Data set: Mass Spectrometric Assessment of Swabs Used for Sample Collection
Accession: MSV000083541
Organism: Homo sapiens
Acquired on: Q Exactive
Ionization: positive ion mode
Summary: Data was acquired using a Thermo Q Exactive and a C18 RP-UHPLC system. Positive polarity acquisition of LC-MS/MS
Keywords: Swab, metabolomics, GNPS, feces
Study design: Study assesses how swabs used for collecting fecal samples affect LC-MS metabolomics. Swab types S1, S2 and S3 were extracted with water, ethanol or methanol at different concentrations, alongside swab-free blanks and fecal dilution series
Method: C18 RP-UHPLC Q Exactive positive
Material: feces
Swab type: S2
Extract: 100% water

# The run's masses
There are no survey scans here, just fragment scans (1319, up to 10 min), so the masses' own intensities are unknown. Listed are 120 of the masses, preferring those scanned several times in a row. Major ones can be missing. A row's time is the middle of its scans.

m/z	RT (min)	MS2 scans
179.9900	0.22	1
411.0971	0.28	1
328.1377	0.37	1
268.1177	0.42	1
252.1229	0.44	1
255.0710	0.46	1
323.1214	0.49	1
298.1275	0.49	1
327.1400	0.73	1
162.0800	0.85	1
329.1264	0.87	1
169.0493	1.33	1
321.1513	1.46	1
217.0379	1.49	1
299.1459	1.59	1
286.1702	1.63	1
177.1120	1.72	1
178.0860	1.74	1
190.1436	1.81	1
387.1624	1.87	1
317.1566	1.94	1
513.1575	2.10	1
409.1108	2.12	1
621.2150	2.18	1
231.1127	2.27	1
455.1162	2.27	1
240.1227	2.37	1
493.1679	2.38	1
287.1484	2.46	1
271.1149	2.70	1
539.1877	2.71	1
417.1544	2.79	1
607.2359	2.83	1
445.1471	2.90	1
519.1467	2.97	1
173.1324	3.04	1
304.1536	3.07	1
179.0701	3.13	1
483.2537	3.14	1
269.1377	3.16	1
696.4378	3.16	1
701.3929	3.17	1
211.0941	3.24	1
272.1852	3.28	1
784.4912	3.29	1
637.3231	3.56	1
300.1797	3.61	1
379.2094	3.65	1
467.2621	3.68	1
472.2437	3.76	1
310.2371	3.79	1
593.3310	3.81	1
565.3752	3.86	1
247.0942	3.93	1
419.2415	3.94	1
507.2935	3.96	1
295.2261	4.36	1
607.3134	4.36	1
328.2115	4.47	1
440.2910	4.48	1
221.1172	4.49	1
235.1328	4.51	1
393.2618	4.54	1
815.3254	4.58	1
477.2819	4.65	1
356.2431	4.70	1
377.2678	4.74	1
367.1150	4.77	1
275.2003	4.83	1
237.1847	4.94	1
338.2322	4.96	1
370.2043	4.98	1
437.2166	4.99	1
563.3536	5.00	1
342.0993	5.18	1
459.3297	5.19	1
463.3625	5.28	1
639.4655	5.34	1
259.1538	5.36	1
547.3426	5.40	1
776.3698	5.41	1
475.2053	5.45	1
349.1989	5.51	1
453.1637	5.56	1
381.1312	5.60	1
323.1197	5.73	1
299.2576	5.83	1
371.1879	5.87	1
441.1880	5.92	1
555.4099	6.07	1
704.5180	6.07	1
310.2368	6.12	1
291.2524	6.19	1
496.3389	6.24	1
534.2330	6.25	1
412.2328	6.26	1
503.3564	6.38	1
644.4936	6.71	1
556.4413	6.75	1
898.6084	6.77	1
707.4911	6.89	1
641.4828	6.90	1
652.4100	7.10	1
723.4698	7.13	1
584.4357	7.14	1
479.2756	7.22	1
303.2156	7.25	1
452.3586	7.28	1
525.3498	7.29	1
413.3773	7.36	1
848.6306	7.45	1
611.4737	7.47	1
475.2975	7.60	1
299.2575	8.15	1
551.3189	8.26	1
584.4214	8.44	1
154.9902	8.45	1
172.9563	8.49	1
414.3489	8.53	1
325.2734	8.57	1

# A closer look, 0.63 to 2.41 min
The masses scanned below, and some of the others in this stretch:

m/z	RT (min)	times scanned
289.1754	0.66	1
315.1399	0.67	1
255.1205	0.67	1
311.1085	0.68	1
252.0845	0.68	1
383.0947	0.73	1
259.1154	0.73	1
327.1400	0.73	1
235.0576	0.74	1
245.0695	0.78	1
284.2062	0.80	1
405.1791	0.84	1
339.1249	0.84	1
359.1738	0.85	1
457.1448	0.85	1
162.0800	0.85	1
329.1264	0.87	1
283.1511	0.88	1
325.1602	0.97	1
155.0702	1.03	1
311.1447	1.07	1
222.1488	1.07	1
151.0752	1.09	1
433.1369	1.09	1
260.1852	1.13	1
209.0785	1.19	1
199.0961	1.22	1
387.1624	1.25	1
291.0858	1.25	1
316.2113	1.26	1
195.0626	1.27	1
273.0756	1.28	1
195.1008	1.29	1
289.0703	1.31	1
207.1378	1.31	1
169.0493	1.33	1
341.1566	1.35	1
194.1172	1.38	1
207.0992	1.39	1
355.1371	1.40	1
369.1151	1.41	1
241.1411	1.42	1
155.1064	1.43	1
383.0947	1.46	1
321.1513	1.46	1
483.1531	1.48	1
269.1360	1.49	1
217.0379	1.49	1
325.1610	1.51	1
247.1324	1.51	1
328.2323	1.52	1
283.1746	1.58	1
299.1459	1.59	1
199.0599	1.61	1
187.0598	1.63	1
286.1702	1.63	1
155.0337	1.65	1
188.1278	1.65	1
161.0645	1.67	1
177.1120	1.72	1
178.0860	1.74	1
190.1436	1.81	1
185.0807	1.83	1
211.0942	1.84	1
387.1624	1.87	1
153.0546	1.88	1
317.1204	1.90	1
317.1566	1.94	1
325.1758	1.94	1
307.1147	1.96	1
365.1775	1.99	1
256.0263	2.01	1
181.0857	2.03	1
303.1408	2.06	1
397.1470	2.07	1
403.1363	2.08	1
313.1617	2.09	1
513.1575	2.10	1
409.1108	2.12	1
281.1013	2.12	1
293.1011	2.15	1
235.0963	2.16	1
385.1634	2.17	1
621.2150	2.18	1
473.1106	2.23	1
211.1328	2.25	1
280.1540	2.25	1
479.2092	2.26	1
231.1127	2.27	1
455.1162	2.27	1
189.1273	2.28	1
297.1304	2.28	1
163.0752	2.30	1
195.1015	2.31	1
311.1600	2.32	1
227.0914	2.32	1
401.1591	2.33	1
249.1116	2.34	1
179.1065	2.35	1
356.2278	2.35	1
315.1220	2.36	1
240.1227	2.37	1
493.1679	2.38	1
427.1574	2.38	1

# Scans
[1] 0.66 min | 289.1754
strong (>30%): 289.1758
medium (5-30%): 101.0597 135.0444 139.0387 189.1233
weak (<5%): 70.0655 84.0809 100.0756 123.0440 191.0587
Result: Ion formula probably C13H25N2O5+.
Peak assignments: 289.1758 = precursor; 189.1233 = C8H17N2O3+; 139.0387 = C7H7O3+; 135.0444 = C8H7O2+; 123.0440 = C7H7O2+; 101.0597 = C5H9O2+; 100.0756 = C5H10NO+; 84.0809 = C5H10N+; 70.0655 = C4H8N+

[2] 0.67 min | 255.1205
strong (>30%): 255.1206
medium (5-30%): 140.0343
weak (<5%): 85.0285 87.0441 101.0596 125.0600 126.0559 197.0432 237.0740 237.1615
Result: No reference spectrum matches. No formula scored well. Low-mass fragments fit 101.0596 C5H9O2+, 87.0441 C4H7O2+, 85.0285 C4H5O2+.

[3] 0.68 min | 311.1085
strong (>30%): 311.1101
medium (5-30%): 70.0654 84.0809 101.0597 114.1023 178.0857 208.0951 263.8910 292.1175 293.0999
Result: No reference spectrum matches. No formula scored well. Low-mass fragments fit 114.1023 C5H12N3+, 101.0597 C5H9O2+, 84.0809 C5H10N+, 70.0654 C4H8N+.

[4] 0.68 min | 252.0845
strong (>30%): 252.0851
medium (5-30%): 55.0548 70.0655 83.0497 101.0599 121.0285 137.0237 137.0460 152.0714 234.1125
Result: Ion formula probably C10H15NNaO5+. This ion alone may not settle the call.
Peak assignments: 252.0851 = precursor; 152.0714 = C8H10NO2+; 137.0237 = C7H5O3+; 121.0285 = C7H5O2+; 101.0599 = C5H9O2+; 83.0497 = C5H7O+; 70.0655 = C4H8N+; 55.0548 = C4H7+

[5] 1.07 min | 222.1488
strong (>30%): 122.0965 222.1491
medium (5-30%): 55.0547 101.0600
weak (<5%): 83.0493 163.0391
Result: Composition C13H20NO2+; not identified further.
Peak assignments: 222.1491 = precursor; 122.0965 = C8H12N+; 101.0600 = C5H9O2+; 83.0493 = C5H7O+; 55.0547 = C4H7+
Possible structures for C13H20NO2 [M]+ (probability): Cc1cc(C)[n+](CCCCC(=O)O)c(C)c1 (in silico): 14%; something else: 86%

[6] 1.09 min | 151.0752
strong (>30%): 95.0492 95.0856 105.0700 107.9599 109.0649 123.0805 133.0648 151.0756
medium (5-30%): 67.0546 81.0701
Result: Composition C9H11O2+; not identified further.
Peak assignments: 151.0756 = precursor; 133.0648 = C9H9O+ (H2O lost); 123.0805 = C8H11O+ (CO lost); 109.0649 = C7H9O+ (C2H2O lost); 105.0700 = C8H9+ (CH2O2 lost); 95.0856 = C7H11+ (C2O2 lost); 95.0492 = C6H7O+ (C3H4O lost); 81.0701 = C6H9+ (C3H2O2 lost); 67.0546 = C5H7+ (C4H4O2 lost)

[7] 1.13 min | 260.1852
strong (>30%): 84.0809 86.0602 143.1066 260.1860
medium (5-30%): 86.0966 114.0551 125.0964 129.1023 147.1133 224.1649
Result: Composition C13H26NO4+; not identified further.
Peak assignments: 260.1860 = precursor; 224.1649 = C13H22NO2+ (2 H2O lost); 143.1066 = C8H15O2+; 125.0964 = C8H13O+; 114.0551 = C5H8NO2+; 86.0966 = C5H12N+; 86.0602 = C4H8NO+; 84.0809 = C5H10N+

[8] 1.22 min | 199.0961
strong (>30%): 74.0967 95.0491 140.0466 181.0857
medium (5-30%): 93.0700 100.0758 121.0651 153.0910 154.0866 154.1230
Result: C10H15O4+; most likely C10H14O4 as [M+H]+. No structure assigned. Class: Phenols. This scan alone may not settle the call.
Peak assignments: 181.0857 = C10H13O3+ (H2O lost); 153.0910 = C9H13O2+ (CH2O2 lost); 140.0466 = C7H8O3+•; 121.0651 = C8H9O+ (C2H6O3 lost); 95.0491 = C6H7O+; 93.0700 = C7H9+

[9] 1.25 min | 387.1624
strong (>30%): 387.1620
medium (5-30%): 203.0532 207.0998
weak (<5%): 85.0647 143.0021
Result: Composition C16H28NaO9+; not identified further.
Peak assignments: 387.1620 = precursor; 207.0998 = C10H16NaO3+; 203.0532 = C6H12NaO6+; 85.0647 = C5H9O+

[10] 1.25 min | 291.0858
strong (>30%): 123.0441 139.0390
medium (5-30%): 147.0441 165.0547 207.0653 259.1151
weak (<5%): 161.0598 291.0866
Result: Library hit: epicatechin; C15H14O6; [M+H]+; Oc1cc(C2Oc3cc(O)cc(O)c3CC2O)ccc1O. The spectrum does not separate it from 3`,4,4`,5,7-Pentahydroxyflavan (Oc1cc(O)c2c(c1)OC(c1ccc(O)c(O)c1)CC2O).
Peak assignments: 291.0866 = precursor; 207.0653 = C11H11O4+ (C4H4O2 lost); 165.0547 = C9H9O3+; 161.0598 = C10H9O2+; 147.0441 = C9H7O2+; 139.0390 = C7H7O3+; 123.0441 = C7H7O2+

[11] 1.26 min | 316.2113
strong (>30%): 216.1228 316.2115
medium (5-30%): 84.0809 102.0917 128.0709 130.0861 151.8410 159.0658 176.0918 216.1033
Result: Tentatively COC(=O)CCC(=O)OCCN1C(C)(C)CC(O)CC1(C)C (C16H29NO5, [M+H]+).
Peak assignments: 316.2115 = precursor; 216.1228 = C10H18NO4+; 176.0918 = C7H14NO4+; 159.0658 = C7H11O4+; 130.0861 = C6H12NO2+; 128.0709 = C6H10NO2+; 102.0917 = C5H12NO+; 84.0809 = C5H10N+
Possible structures for C16H29NO5 [M+H]+ (probability): COC(=O)CCC(=O)OCCN1C(C)(C)CC(O)CC1(C)C: 61%; C=C(CC(=O)OC)OOCCN1C(C)(C)CC(O)CC1(C)C: 6%; COC(=O)CCC(=O)OCCN1C(C)(C)CCC(O)C1(C)C: 3%; something else: 30%

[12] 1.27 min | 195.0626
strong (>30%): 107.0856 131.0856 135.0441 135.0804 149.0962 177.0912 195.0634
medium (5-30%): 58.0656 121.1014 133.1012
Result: Ion formula probably C8H12NaO4+. This scan alone may not settle the call.

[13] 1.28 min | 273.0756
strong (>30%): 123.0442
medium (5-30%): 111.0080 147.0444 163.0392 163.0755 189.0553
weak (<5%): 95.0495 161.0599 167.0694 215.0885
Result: Composition C15H13O5+; not identified further.
Peak assignments: 189.0553 = C11H9O3+ (C4H4O2 lost); 163.0392 = C9H7O3+; 161.0599 = C10H9O2+; 147.0444 = C9H7O2+; 123.0442 = C7H7O2+; 111.0080 = C5H3O3+; 95.0495 = C6H7O+

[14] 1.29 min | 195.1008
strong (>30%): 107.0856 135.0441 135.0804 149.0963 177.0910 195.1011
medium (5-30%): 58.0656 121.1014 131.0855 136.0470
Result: C11H15O3+; most likely C11H14O3 as [M+H]+. No structure assigned.
Peak assignments: 195.1011 = precursor; 177.0910 = C11H13O2+ (H2O lost); 149.0963 = C10H13O+ (CH2O2 lost); 135.0804 = C9H11O+ (C2H4O2 lost); 135.0441 = C8H7O2+ (C3H8O lost); 131.0855 = C10H11+ (CH2O2 + H2O lost); 121.1014 = C9H13+ (C2H2O3 lost); 107.0856 = C8H11+ (C3H4O3 lost)
Possible structures for C11H14O3 [M+H]+ (probability): Galiellalactone, CC1C=C2C(=O)OC3CCC(C1)C23O: 19%; Dehydrololiolide, (R)-, CC1(C)CC(=O)CC2(C)OC(=O)C=C12: 6%; 4a,5-dimethyl-4,5,6,7-tetrahydroisochromene-1,3-dione, CC1CCC=C2C(=O)OC(=O)CC21C: 4%; 8-methyl-2-oxatricyclo[6.3.0.01,5]undecane-3,9-dione, CC12CCC3CC(=O)OC31CCC2=O: 3%; something else: 68%

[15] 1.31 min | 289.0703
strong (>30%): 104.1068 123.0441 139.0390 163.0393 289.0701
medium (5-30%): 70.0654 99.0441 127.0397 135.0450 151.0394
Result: C15H13O6+; most likely C15H12O6 as [M+H]+. No structure assigned.
Peak assignments: 289.0701 = precursor; 163.0393 = C9H7O3+; 151.0394 = C8H7O3+; 139.0390 = C7H7O3+; 135.0450 = C8H7O2+; 127.0397 = C6H7O3+; 123.0441 = C7H7O2+; 99.0441 = C5H7O2+
Possible structures (probability): O=C1Cc2c(O)cc(O)cc2OC1c1ccc(O)c(O)c1 as [M+H]+: 10%; Leucocyanidin, Oc1cc(O)c2c(c1)OC(c1ccc(O)c(O)c1)C(O)C2O as [M+H-H2O]+: 6%; something else: 84%

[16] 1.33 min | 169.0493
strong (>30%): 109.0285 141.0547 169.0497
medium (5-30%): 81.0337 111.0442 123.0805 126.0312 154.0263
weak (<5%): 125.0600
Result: C8H9O4+; most likely C8H8O4 as [M+H]+. No structure assigned.
Peak assignments: 169.0497 = precursor; 141.0547 = C7H9O3+ (CO lost); 126.0312 = C6H6O3+•; 125.0600 = C7H9O2+ (CO2 lost); 111.0442 = C6H7O2+ (C2H2O2 lost); 109.0285 = C6H5O2+ (C2H4O2 lost); 81.0337 = C5H5O+ (C3H4O3 lost)

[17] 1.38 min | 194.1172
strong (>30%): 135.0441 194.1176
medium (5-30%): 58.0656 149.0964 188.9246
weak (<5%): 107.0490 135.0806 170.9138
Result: [M]+ of C11H16NO2; a weak lead is (4-carboxyphenyl)methyl-trimethylazanium, C[N+](C)(C)Cc1ccc(C(=O)O)cc1 or something close to it.
Peak assignments: 194.1176 = precursor; 149.0964 = C10H13O+ (CH3NO lost); 135.0806 = C9H11O+ (C2H5NO lost); 135.0441 = C8H7O2+ (C3H9N lost); 107.0490 = C7H7O+ (C4H9NO lost); 58.0656 = C3H8N+
Possible structures for C11H16NO2 [M]+ (probability): (4-carboxyphenyl)methyl-trimethylazanium, C[N+](C)(C)Cc1ccc(C(=O)O)cc1: 49%; (3-carboxyphenyl)methyl-trimethylazanium, C[N+](C)(C)Cc1cccc(C(=O)O)c1: 3%; something else: 48%

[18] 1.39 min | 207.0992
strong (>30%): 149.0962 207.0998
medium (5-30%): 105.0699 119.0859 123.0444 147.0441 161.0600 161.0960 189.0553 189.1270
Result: Ion formula probably C10H16NaO3+.
Peak assignments: 207.0998 = precursor; 149.0962 = C10H13O+; 123.0444 = C7H7O2+; 119.0859 = C9H11+; 105.0699 = C8H9+

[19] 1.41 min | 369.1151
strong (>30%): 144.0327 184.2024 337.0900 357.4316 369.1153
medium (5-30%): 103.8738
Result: Ion formula probably C15H22NaO9+. This ion alone may not settle the call.

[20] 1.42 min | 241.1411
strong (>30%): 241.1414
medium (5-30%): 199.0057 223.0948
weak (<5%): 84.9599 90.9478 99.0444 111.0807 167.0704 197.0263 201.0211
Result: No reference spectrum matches. No formula scored well.

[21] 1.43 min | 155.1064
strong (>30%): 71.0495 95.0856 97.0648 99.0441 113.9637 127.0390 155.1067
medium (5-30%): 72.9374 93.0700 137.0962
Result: C9H15O2+; most likely C9H14O2 as [M+H]+. No structure assigned.
Peak assignments: 155.1067 = precursor; 137.0962 = C9H13O+ (H2O lost); 99.0441 = C5H7O2+ (C4H8 lost); 97.0648 = C6H9O+ (C3H6O lost); 95.0856 = C7H11+ (C2H4O2 lost); 93.0700 = C7H9+ (C2H6O2 lost); 71.0495 = C4H7O+ (C5H8O lost)

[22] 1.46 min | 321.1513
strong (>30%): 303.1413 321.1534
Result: Ion formula probably C12H26NaO8+. This scan alone may not settle the call.
Peak assignments: 321.1534 = precursor; 303.1413 = C12H24NaO7+ (H2O lost)

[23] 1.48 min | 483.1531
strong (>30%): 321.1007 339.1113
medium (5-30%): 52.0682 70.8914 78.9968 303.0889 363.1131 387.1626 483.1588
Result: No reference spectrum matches. No formula scored well. Losses from the precursor: C6H10O5 to 321.1007, C6H12O6 to 303.0889.

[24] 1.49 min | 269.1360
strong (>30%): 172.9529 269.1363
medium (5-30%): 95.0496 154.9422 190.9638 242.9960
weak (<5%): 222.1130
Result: Ion formula probably C12H22NaO5+. Possibly formed in the source.

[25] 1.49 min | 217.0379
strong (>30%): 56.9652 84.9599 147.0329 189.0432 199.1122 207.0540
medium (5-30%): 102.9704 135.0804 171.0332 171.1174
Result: Probably not a sample metabolite as such: calcium adduct ion, CaC7H13O5+.

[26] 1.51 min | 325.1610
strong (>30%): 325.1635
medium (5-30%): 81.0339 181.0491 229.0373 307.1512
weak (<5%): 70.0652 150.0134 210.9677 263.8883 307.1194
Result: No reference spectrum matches. No formula scored well. Losses from the precursor: H2O to 307.1512. Low-mass fragments fit 81.0339 C5H5O+, 70.0652 C4H8N+.

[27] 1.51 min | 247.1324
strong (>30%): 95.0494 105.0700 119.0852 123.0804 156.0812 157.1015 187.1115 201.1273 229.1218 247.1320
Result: Composition C15H19O3+; not identified further.
Peak assignments: 247.1320 = precursor; 229.1218 = C15H17O2+ (H2O lost); 201.1273 = C14H17O+ (CH2O2 lost); 187.1115 = C13H15O+ (C2H4O2 lost); 157.1015 = C12H13+ (C3H6O3 lost); 123.0804 = C8H11O+; 119.0852 = C9H11+; 105.0700 = C8H9+; 95.0494 = C6H7O+

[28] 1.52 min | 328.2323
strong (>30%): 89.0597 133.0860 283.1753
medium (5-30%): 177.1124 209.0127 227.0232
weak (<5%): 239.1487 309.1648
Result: Tentatively CCOCCOCCOCCOCCOCCOCCO (C14H30O7, [M+NH4]+).
Peak assignments: 283.1753 = C12H27O7+ (C2H7N lost); 239.1487 = C10H23O6+ (C4H11NO lost); 177.1124 = C8H17O4+; 133.0860 = C6H13O3+; 89.0597 = C4H9O2+
Possible structures for C14H30O7 [M+NH4]+ (probability): CCOCCOCCOCCOCCOCCOCCO: 61%; something else: 39%

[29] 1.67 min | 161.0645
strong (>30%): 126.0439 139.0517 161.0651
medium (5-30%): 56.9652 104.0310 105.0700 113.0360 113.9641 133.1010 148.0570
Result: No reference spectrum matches. No formula scored well.

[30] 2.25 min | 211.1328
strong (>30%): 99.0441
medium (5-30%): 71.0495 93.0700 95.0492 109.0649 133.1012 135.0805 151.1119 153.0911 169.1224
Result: Composition C12H19O3+; not identified further.
Peak assignments: 169.1224 = C10H17O2+ (C2H2O lost); 153.0911 = C9H13O2+ (C3H6O lost); 151.1119 = C10H15O+ (C2H4O2 lost); 135.0805 = C9H11O+ (C3H8O2 lost); 133.1012 = C10H13+ (C2H6O3 lost); 109.0649 = C7H9O+; 99.0441 = C5H7O2+; 95.0492 = C6H7O+; 93.0700 = C7H9+; 71.0495 = C4H7O+

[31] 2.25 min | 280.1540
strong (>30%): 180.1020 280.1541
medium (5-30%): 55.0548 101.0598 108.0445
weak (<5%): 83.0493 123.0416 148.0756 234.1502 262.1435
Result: Ion formula probably C15H22NO4+.
Peak assignments: 280.1541 = precursor; 262.1435 = C15H20NO3+ (H2O lost); 180.1020 = C10H14NO2+; 148.0756 = C9H10NO+; 108.0445 = C6H6NO+; 101.0598 = C5H9O2+; 83.0493 = C5H7O+; 55.0548 = C4H7+

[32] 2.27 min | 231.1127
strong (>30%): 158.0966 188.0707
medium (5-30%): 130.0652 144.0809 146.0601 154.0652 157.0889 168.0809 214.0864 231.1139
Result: Putatively Tetrahydroharman-3-carboxylic acid (C13H14N2O2, [M+H]+): CC1NC(C(=O)O)Cc2c1[nH]c1ccccc21.
Peak assignments: 231.1139 = precursor; 214.0864 = C13H12NO2+ (NH3 lost); 188.0707 = C11H10NO2+ (C2H5N lost); 168.0809 = C12H10N+ (CH5NO2 lost); 158.0966 = C11H12N+ (C2H3NO2 lost); 154.0652 = C11H8N+ (C2H7NO2 lost); 146.0601 = C9H8NO+ (C4H7NO lost); 144.0809 = C10H10N+ (C3H5NO2 lost); 130.0652 = C9H8N+ indolylmethyl (quinolinium)

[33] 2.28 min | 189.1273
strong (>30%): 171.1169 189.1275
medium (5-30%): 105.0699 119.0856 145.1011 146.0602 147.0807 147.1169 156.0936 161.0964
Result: Composition C13H17O+; not identified further.
Peak assignments: 189.1275 = precursor; 171.1169 = C13H15+ (H2O lost); 161.0964 = C11H13O+ (C2H4 lost); 156.0936 = C12H12+•; 147.1169 = C11H15+ (C2H2O lost); 147.0807 = C10H11O+ (C3H6 lost); 145.1011 = C11H13+ (C2H4O lost); 119.0856 = C9H11+ (C4H6O lost); 105.0699 = C8H9+ (C5H8O lost)

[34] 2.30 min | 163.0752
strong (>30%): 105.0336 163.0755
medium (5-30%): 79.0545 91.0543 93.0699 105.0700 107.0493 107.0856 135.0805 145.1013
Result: Composition C10H11O2+; not identified further.
Peak assignments: 163.0755 = precursor; 135.0805 = C9H11O+ (CO lost); 107.0856 = C8H11+ (C2O2 lost); 107.0493 = C7H7O+ (C3H4O lost); 105.0700 = C8H9+ (C2H2O2 lost); 105.0336 = C7H5O+ (C3H6O lost); 93.0699 = C7H9+ (C3H2O2 lost); 91.0543 = C7H7+ (C3H4O2 lost); 79.0545 = C6H7+ (C4H4O2 lost)

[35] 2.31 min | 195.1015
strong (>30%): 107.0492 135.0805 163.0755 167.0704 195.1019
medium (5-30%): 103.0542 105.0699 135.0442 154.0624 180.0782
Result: Composition C11H15O3+; not identified further.
Peak assignments: 195.1019 = precursor; 167.0704 = C9H11O3+ (C2H4 lost); 163.0755 = C10H11O2+ (CH4O lost); 135.0805 = C9H11O+ (C2H4O2 lost); 135.0442 = C8H7O2+ (C3H8O lost); 107.0492 = C7H7O+ (C4H8O2 lost); 105.0699 = C8H9+ (C3H6O3 lost); 103.0542 = C8H7+ (C3H8O3 lost)
Possible structures for C11H14O3 [M+H]+ (probability): 2,6-Dimethoxy-4-(1-propenyl)phenol, CC=Cc1cc(OC)c(O)c(OC)c1: 16%; something else: 84%

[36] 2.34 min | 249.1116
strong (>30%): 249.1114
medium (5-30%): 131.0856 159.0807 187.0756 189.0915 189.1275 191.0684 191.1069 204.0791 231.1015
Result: Composition C14H17O4+; not identified further.
Peak assignments: 249.1114 = precursor; 231.1015 = C14H15O3+ (H2O lost); 204.0791 = C12H12O3+•; 191.1069 = C12H15O2+ (C2H2O2 lost); 189.0915 = C12H13O2+ (C2H4O2 lost); 187.0756 = C12H11O2+ (C2H6O2 lost); 159.0807 = C11H11O+ (C3H6O3 lost); 131.0856 = C10H11+

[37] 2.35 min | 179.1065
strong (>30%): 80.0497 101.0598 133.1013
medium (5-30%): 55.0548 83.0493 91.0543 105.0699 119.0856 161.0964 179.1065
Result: Composition C11H15O2+; not identified further.
Peak assignments: 179.1065 = precursor; 161.0964 = C11H13O+ (H2O lost); 133.1013 = C10H13+ (CH2O2 lost); 119.0856 = C9H11+ (C2H4O2 lost); 105.0699 = C8H9+ (C3H6O2 lost); 101.0598 = C5H9O2+ (C6H6 lost); 91.0543 = C7H7+ (C4H8O2 lost); 83.0493 = C5H7O+ (C6H8O lost); 55.0548 = C4H7+

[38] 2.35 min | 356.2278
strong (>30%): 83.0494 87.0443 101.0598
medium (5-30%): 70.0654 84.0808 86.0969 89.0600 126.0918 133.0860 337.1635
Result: Composition C15H34NO8+; not identified further.
Peak assignments: 133.0860 = C6H13O3+; 101.0598 = C5H9O2+; 89.0600 = C4H9O2+; 87.0443 = C4H7O2+; 83.0494 = C5H7O+

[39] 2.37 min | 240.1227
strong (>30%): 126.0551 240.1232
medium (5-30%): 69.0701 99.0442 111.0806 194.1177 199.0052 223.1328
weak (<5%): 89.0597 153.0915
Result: C12H18NO4+; most likely C12H17NO4 as [M+H]+. No structure assigned.
Peak assignments: 240.1232 = precursor; 194.1177 = C11H16NO2+ (CH2O2 lost); 153.0915 = C9H13O2+ (C3H5NO2 lost); 126.0551 = C6H8NO2+; 111.0806 = C7H11O+; 99.0442 = C5H7O2+; 89.0597 = C4H9O2+; 69.0701 = C5H9+

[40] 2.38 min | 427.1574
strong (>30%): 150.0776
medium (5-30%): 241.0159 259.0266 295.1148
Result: Tentatively CC(O)C(NC(=O)N(C)c1ncnc2c1ncn2C1OC(CO)C(O)C1O)C(=O)O (C16H22N6O8, [M+H]+).
Peak assignments: 295.1148 = C11H15N6O4+; 150.0776 = C6H8N5+
Possible structures for C16H22N6O8 [M+H]+ (probability): CC(O)C(NC(=O)N(C)c1ncnc2c1ncn2C1OC(CO)C(O)C1O)C(=O)O: 64%; CN(C(=O)NC1OCC(O)C1O)c1ncnc2c1ncn2C1OC(CO)C(O)C1O: 4%; CC(O)C(NC(=O)N(C)c1ncnc2c1ncn2C1(CO)OCC(O)C1O)C(=O)O: 3%; something else: 29%

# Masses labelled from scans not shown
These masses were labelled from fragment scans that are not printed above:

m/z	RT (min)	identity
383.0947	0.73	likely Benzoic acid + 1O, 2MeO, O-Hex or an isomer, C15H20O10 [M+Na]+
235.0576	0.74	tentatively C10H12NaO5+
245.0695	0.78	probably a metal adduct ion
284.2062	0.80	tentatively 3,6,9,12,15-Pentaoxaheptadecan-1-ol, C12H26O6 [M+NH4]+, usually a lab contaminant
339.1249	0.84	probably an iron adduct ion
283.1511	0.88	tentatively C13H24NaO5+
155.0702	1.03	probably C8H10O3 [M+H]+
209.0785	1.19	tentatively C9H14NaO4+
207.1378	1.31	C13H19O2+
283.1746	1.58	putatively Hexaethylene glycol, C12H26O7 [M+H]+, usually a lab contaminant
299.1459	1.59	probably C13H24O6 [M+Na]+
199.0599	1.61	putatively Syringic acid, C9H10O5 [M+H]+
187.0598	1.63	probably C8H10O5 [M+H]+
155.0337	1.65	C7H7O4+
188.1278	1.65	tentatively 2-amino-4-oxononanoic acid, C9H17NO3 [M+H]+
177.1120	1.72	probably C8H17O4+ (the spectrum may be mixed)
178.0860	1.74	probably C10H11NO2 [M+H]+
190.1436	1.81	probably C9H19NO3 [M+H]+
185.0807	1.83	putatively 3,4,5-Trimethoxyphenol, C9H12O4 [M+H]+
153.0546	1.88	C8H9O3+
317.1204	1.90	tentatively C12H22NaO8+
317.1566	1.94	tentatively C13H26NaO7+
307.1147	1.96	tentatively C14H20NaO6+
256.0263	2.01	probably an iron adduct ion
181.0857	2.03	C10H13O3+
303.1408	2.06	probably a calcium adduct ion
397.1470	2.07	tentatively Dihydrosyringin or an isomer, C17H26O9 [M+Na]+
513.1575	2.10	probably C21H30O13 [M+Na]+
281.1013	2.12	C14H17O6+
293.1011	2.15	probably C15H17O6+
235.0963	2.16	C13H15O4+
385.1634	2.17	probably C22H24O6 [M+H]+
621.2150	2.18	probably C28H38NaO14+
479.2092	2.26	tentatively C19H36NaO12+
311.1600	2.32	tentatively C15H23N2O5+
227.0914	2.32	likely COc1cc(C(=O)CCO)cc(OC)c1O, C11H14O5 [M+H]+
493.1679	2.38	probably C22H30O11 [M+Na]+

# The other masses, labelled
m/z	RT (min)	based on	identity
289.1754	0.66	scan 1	tentatively C13H25N2O5+
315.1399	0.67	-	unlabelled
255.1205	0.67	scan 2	unlabelled
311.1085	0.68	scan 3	unlabelled
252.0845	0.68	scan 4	tentatively C10H15NNaO5+
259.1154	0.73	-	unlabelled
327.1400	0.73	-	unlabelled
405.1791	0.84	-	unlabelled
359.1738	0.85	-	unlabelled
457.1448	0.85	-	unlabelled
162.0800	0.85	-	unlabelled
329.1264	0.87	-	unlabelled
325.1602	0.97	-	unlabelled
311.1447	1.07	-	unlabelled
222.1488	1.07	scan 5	C13H20NO2+
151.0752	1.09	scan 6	C9H11O2+
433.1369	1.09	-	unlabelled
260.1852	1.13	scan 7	C13H26NO4+
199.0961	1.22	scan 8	probably C10H14O4 [M+H]+
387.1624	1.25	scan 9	C16H28NaO9+
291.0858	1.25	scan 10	putatively epicatechin or an isomer, C15H14O6 [M+H]+
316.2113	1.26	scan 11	tentatively COC(=O)CCC(=O)OCCN1C(C)(C)CC(O)CC1(C)C, C16H29NO5 [M+H]+, usually a lab contaminant
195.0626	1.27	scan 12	tentatively C8H12NaO4+
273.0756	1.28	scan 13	C15H13O5+
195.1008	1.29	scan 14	probably C11H14O3 [M+H]+
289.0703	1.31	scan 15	probably C15H12O6 [M+H]+
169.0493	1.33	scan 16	probably C8H8O4 [M+H]+
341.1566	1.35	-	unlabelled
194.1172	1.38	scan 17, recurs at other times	tentatively (4-carboxyphenyl)methyl-trimethylazanium or an isomer, C11H16NO2 [M]+, usually a lab contaminant (perhaps background, or a peak's tail)
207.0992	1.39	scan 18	tentatively C10H16NaO3+
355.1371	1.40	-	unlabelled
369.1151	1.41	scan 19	tentatively C15H22NaO9+
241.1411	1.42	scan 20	unlabelled
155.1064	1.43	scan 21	probably C9H14O2 [M+H]+
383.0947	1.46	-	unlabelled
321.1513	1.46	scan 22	tentatively C12H26NaO8+
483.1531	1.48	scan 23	unlabelled
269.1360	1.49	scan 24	tentatively C12H22NaO5+
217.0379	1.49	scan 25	probably a calcium adduct ion
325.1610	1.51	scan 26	unlabelled
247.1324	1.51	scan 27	C15H19O3+
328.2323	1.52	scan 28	tentatively CCOCCOCCOCCOCCOCCOCCO, C14H30O7 [M+NH4]+, usually a lab contaminant
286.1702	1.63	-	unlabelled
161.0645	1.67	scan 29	unlabelled
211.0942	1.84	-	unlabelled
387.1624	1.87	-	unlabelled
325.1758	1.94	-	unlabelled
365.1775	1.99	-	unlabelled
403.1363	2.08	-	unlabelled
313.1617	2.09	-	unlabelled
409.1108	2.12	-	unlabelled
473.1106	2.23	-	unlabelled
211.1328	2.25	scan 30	C12H19O3+
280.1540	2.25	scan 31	tentatively C15H22NO4+
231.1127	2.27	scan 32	putatively Tetrahydroharman-3-carboxylic acid, C13H14N2O2 [M+H]+
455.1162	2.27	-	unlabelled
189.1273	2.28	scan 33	C13H17O+
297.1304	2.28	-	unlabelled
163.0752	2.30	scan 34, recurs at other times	C10H11O2+ (perhaps background, or a peak's tail)
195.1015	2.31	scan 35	C11H15O3+
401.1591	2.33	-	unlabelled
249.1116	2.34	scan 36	C14H17O4+
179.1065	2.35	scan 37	C11H15O2+
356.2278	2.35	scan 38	C15H34NO8+
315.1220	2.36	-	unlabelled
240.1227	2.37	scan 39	probably C12H17NO4 [M+H]+
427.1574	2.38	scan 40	tentatively CC(O)C(NC(=O)N(C)c1ncnc2c1ncn2C1OC(CO)C(O)C1O)C(=O)O, C16H22N6O8 [M+H]+